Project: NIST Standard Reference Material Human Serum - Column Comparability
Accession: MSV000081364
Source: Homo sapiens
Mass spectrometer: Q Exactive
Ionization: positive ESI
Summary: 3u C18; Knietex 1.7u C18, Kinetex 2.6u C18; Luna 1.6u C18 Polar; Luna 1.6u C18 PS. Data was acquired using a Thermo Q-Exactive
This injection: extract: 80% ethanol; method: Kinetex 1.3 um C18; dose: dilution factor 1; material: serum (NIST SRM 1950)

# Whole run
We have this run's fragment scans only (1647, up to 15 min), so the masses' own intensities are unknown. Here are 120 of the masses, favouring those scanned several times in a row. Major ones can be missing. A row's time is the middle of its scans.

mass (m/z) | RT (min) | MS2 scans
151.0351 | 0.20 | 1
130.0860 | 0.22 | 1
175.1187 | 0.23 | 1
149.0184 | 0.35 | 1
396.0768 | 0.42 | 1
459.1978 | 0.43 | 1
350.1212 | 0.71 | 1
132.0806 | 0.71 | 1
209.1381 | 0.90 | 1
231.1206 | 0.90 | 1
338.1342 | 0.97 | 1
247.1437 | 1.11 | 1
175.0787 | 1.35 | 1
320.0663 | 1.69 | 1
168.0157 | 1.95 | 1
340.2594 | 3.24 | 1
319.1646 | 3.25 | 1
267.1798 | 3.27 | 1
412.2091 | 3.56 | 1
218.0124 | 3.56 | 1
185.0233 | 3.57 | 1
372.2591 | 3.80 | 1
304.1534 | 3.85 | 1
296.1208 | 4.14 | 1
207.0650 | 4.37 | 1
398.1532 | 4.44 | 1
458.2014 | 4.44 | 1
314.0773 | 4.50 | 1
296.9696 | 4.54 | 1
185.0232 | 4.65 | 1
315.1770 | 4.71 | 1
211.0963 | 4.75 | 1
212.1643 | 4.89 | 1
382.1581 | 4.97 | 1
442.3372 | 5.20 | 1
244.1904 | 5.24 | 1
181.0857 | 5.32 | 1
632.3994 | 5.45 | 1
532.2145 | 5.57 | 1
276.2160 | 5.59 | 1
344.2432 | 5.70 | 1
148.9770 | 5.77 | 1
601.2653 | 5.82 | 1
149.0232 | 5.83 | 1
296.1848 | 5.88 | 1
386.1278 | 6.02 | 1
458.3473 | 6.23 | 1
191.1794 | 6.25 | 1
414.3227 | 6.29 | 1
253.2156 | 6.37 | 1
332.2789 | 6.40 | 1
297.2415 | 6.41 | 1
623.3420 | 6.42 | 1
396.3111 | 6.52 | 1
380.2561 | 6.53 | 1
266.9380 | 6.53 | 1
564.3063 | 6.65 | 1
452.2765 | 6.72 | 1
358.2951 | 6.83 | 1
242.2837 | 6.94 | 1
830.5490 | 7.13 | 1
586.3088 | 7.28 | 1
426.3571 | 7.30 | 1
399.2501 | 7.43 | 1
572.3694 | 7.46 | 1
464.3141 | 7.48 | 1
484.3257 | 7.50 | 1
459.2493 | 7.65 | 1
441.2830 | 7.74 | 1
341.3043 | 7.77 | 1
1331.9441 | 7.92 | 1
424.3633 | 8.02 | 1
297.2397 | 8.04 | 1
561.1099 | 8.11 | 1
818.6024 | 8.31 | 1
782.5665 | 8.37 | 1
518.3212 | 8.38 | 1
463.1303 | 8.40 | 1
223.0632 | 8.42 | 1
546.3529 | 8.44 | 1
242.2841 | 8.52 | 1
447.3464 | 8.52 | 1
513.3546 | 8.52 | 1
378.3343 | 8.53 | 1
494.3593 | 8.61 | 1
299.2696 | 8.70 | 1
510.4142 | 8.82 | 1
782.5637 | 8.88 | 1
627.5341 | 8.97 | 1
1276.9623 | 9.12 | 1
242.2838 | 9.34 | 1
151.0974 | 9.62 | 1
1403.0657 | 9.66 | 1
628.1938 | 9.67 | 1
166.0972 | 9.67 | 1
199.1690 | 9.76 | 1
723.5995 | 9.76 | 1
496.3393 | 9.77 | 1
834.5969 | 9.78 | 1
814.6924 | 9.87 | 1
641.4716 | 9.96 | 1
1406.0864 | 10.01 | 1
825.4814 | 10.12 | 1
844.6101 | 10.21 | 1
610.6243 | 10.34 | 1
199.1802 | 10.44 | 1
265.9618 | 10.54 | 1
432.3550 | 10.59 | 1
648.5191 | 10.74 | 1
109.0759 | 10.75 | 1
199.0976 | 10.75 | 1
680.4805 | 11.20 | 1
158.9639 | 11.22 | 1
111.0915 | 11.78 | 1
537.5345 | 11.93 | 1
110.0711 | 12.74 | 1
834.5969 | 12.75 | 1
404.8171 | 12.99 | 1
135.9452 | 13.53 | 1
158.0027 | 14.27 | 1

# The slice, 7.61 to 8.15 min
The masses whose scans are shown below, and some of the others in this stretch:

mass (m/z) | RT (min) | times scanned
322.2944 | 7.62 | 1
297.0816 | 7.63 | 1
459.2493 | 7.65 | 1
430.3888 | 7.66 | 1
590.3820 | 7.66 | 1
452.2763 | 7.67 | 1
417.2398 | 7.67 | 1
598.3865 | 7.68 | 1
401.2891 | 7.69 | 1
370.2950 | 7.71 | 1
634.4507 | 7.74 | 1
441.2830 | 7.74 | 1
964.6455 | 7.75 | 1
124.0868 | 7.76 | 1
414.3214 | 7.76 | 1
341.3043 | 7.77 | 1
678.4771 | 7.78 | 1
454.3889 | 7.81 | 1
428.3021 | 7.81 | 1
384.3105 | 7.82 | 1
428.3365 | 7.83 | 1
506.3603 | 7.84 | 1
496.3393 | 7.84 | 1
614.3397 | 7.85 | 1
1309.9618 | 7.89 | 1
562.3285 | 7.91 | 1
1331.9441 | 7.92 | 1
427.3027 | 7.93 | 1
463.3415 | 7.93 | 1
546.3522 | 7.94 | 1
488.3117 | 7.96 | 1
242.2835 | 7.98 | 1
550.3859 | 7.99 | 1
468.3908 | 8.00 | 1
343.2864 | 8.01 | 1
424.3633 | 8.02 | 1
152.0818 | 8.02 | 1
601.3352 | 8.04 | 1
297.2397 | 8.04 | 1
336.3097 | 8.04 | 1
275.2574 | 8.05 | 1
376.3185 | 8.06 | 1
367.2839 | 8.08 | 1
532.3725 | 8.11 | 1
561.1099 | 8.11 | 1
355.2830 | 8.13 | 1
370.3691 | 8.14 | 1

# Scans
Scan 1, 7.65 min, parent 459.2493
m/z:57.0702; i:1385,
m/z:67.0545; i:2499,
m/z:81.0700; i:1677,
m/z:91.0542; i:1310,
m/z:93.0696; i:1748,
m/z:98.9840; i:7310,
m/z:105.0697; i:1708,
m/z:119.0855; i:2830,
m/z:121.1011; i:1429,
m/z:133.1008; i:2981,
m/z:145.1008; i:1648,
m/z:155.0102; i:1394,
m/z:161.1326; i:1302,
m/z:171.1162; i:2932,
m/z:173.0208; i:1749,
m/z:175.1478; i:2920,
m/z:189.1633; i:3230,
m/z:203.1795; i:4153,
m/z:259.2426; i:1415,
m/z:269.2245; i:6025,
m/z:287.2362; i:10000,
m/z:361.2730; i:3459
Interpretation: Mass differences fit H3PO4 to 361.2730. Tentatively the lipid LPA 20:4 (C23H39O7P, [M+H]+).

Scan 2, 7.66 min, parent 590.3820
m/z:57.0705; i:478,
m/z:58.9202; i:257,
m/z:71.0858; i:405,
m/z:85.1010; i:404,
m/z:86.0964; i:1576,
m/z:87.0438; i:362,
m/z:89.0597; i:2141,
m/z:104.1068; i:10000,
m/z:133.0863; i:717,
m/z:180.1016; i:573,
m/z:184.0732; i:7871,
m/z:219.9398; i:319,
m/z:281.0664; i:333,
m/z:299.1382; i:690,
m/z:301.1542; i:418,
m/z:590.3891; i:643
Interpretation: Ion C30H57NO8P+, likely [M+H]+ of C30H56NO8P; structure open. Class: Glycerophospholipids.

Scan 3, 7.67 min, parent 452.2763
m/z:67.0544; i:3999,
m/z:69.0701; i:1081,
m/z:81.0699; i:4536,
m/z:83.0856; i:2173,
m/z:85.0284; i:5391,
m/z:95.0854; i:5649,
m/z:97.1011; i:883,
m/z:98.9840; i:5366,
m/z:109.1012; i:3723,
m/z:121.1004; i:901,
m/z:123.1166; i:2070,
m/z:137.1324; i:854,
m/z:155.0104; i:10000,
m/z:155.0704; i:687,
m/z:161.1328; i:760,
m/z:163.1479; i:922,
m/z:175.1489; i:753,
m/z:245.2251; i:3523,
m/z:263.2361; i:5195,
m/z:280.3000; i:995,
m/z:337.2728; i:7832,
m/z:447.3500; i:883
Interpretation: Composition C21H43NO7P+; not identified further. Class: Glycerophospholipids.

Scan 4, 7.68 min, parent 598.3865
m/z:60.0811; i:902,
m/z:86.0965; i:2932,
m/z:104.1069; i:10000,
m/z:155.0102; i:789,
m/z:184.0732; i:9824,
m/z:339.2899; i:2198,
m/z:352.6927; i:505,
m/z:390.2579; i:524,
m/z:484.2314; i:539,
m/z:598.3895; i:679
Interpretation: Lipid: LPC 24:5 (C32H56NO7P, [M+H]+).

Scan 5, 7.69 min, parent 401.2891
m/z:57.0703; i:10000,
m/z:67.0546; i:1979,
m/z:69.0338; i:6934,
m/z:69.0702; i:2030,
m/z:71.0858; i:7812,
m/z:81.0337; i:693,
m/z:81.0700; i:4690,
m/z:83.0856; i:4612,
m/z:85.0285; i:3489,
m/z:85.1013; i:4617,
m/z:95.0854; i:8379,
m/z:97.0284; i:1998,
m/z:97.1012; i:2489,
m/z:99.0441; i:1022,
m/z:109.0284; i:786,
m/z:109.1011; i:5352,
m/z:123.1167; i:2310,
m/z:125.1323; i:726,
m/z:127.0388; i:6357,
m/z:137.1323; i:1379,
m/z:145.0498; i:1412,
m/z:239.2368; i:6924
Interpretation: Composition C22H41O6+; not identified further.

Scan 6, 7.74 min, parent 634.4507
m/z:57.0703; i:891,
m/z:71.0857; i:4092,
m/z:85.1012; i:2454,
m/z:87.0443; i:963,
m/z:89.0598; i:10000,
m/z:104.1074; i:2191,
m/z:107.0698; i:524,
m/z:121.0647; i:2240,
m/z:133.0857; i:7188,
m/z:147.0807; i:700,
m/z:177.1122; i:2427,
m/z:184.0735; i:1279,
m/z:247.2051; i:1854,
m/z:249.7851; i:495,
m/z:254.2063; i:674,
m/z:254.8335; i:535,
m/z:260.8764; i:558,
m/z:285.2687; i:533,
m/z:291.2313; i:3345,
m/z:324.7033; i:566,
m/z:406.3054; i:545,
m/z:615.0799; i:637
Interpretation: Composition C33H64NO10+; not identified further.

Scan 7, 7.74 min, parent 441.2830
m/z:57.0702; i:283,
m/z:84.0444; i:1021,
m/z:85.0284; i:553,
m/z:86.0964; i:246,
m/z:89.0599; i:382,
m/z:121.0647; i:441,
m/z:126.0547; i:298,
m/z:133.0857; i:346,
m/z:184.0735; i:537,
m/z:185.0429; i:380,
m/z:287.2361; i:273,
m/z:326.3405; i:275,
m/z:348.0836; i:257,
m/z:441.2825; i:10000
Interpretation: Fragments with one fitting formula: 133.0857 C6H13O3+, 121.0647 C8H9O+, 89.0599 C4H9O2+, 85.0284 C4H5O2+, 84.0444 C4H6NO+.

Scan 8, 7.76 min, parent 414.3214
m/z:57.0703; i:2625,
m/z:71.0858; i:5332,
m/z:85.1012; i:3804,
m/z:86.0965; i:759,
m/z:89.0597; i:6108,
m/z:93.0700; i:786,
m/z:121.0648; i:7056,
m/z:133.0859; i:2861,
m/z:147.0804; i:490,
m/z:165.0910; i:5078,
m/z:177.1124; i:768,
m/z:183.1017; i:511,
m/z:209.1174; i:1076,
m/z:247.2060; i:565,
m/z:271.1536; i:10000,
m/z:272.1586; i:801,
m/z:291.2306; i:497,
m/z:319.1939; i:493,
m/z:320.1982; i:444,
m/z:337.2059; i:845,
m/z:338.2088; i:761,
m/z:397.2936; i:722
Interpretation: Composition C23H44NO5+; not identified further.

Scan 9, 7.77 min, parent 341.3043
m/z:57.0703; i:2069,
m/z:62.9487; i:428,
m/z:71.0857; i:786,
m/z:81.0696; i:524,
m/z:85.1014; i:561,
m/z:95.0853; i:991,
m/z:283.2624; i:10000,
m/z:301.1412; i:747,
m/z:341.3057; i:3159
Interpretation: Ion formula probably C21H41O3+.

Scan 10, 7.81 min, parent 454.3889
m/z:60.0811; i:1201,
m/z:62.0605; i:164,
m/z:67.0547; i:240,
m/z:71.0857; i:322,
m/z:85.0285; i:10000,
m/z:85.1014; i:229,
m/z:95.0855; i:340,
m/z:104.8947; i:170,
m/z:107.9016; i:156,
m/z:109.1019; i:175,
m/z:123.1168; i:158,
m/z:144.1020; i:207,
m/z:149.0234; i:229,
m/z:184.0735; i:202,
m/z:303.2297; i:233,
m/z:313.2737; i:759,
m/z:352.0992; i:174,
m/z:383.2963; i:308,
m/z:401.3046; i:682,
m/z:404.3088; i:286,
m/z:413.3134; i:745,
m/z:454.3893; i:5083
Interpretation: Composition C27H52NO4+; not identified further. Class: Fatty Acyls.

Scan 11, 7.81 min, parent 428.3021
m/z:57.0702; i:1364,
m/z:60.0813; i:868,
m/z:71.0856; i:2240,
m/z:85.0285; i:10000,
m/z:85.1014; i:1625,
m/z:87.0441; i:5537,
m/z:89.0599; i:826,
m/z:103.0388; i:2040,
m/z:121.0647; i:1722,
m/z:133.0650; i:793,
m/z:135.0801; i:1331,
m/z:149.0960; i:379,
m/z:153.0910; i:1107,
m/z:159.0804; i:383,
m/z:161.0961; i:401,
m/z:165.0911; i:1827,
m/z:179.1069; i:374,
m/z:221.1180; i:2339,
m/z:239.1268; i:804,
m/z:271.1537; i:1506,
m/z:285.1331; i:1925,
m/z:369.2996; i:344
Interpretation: Fragments are those of a acylcarnitine. Mass fits CAR 16:2;O2, C23H41NO6, as [M+H]+.

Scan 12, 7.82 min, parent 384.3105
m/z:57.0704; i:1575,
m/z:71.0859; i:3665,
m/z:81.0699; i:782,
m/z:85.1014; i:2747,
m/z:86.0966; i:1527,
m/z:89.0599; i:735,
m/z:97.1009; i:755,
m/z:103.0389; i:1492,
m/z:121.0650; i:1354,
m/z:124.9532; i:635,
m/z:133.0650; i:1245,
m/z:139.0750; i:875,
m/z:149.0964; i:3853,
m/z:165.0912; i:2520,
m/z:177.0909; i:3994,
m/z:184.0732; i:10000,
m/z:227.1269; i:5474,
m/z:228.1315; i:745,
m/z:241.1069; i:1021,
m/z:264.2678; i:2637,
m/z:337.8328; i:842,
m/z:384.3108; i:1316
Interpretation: Fragments with one fitting formula: 149.0964 C10H13O+, 86.0966 C5H12N+, 85.1014 C6H13+, 71.0859 C5H11+, 57.0704 C4H9+.

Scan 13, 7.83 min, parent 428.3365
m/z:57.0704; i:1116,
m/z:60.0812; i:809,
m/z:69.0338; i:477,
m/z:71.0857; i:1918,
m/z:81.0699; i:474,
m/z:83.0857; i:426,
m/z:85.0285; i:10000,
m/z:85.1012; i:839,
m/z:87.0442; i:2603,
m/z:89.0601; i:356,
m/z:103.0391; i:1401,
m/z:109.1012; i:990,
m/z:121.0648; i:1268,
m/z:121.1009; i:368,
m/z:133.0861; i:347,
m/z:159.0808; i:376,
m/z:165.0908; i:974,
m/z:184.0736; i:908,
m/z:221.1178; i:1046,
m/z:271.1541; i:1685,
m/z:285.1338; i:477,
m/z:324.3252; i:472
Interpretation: Level 3: CAR 17:1;O | C24H45NO5 | [M+H]+. The places of the oxygens and of any double bond are not determined.

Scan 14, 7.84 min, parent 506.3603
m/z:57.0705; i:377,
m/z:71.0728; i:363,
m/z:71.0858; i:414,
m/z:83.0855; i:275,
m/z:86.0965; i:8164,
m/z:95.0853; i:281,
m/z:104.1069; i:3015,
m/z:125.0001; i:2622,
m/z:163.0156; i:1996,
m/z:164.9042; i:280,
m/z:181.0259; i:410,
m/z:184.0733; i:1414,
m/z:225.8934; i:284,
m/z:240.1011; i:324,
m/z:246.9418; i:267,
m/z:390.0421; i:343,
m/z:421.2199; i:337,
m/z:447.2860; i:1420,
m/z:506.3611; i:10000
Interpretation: Composition C26H53NO6P+; not identified further. Class: Glycerophospholipids.

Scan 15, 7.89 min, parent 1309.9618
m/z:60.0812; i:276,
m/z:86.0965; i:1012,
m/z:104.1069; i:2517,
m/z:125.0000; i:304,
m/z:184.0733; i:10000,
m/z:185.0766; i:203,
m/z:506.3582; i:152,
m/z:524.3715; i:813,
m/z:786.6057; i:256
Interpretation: Fragments with one fitting formula: 104.1069 C5H14NO+, 86.0965 C5H12N+.

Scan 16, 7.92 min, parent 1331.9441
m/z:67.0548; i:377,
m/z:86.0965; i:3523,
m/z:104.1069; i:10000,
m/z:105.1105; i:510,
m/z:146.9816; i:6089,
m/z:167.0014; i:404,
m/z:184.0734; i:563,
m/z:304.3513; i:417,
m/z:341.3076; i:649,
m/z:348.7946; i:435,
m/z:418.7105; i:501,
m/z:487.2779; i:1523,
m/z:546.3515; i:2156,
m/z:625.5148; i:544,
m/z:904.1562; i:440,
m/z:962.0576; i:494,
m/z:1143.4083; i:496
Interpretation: Fragments with one fitting formula: 104.1069 C5H14NO+, 86.0965 C5H12N+.

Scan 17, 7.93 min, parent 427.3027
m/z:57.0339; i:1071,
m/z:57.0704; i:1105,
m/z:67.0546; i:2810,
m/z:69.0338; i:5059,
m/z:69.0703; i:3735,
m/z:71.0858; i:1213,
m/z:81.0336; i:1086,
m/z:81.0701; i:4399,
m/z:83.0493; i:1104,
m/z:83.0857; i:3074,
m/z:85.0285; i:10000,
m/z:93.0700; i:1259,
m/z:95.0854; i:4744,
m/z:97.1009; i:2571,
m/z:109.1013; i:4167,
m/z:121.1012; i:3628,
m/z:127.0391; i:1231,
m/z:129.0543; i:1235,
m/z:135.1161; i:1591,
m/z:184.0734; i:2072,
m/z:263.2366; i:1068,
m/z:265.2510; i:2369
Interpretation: Mass differences fit C6H10O5 to 265.2510. Fragments with one fitting formula: 109.1013 C8H13+, 95.0854 C7H11+, 85.0285 C4H5O2+, 81.0701 C6H9+, 69.0338 C4H5O+.

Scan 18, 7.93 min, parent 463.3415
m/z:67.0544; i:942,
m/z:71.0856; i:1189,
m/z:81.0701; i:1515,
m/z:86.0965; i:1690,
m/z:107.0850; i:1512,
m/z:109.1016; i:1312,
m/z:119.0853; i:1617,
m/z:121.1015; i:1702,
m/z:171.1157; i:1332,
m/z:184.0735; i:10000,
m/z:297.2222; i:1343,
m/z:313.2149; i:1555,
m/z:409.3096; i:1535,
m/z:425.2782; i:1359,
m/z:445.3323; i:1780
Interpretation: Mass differences fit H2O to 445.3323. Fragments with one fitting formula: 121.1015 C9H13+, 119.0853 C9H11+, 107.0850 C8H11+, 86.0965 C5H12N+, 81.0701 C6H9+. Tentative formulas, best first: C29H43N4O+, score 0.53. The first would be C29H42N4O as [M+H]+.

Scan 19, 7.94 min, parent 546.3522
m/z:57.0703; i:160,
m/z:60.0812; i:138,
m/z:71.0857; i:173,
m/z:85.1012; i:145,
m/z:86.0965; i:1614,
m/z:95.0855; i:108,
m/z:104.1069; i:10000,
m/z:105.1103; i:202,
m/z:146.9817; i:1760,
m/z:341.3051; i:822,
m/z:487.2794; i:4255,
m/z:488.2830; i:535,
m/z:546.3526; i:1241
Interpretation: Composition C26H54NNaO7P+; not identified further. Class: Glycerophospholipids.

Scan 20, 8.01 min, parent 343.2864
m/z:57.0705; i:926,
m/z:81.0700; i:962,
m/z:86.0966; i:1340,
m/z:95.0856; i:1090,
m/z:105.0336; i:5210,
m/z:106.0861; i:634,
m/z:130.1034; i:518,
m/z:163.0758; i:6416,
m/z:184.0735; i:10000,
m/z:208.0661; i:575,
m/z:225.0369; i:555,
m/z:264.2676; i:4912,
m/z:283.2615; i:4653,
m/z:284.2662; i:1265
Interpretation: Fragments with one fitting formula: 106.0861 C4H12NO2+, 95.0856 C7H11+, 86.0966 C5H12N+, 81.0700 C6H9+, 57.0705 C4H9+.

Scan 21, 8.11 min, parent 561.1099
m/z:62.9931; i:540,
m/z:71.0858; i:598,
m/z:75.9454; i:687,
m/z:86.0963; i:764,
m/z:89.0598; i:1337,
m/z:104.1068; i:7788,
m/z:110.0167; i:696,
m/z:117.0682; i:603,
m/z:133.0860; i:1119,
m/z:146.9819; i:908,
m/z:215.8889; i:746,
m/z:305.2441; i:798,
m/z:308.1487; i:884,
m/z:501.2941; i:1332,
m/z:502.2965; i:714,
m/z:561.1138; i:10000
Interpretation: Fragments with one fitting formula: 133.0860 C6H13O3+, 104.1068 C5H14NO+, 89.0598 C4H9O2+, 86.0963 C5H12N+, 71.0858 C5H11+.

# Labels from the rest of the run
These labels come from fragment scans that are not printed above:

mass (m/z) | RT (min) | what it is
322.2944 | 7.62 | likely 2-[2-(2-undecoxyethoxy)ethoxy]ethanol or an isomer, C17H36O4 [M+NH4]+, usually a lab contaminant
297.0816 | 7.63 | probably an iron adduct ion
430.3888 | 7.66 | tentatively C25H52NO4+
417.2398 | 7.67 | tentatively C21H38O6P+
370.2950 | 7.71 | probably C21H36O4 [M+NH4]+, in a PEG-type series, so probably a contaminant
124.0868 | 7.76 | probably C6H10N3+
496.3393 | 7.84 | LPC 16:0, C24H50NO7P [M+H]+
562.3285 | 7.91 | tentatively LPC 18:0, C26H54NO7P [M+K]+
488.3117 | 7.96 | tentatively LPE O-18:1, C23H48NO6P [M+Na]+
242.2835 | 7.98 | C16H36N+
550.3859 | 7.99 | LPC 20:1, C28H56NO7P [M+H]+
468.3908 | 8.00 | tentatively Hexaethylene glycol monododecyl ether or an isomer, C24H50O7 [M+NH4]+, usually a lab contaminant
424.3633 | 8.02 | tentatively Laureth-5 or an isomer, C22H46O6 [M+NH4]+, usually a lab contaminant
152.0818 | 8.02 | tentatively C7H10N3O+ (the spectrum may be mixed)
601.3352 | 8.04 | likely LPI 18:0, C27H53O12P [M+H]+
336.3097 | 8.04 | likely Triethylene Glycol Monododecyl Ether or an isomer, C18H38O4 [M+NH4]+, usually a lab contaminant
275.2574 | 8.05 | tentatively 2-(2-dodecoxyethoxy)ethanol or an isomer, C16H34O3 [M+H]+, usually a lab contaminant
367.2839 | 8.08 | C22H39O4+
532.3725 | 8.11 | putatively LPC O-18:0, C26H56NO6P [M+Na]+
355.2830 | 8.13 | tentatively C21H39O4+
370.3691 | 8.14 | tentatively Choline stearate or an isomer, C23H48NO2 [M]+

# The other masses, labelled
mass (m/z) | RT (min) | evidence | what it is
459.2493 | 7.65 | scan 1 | tentatively LPA 20:4, C23H39O7P [M+H]+
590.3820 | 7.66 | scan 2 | probably C30H56NO8P [M+H]+
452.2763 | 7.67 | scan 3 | C21H43NO7P+
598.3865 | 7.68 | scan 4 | LPC 24:5, C32H56NO7P [M+H]+
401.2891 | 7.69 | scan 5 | C22H41O6+
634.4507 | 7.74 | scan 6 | C33H64NO10+
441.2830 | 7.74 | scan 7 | unlabelled
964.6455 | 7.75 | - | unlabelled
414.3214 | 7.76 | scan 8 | C23H44NO5+, in a PEG-type series, so probably a contaminant
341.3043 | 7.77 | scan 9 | tentatively C21H41O3+
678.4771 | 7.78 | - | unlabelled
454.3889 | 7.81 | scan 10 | C27H52NO4+
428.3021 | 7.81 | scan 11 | CAR 16:2;O2, C23H41NO6 [M+H]+
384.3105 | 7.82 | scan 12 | unlabelled
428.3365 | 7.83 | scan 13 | CAR 17:1;O, C24H45NO5 [M+H]+
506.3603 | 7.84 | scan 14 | C26H53NO6P+
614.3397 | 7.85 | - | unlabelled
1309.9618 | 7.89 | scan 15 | unlabelled
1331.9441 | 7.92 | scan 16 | unlabelled
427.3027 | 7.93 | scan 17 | unlabelled
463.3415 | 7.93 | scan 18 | unlabelled
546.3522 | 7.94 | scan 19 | C26H54NNaO7P+
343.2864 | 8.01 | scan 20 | unlabelled
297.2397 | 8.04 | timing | probably [M+Na]+ of the molecule that gives 275.2574 (tentatively 2-(2-dodecoxyethoxy)ethanol or an isomer), usually a lab contaminant
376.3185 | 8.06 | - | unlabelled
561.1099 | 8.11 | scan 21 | unlabelled

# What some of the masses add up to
- At 8.05 min, 2 masses probably come from one molecule, tentatively 2-(2-dodecoxyethoxy)ethanol or an isomer (C16H34O3), usually a lab contaminant: 275.2574 [M+H]+ and 297.2397 [M+Na]+.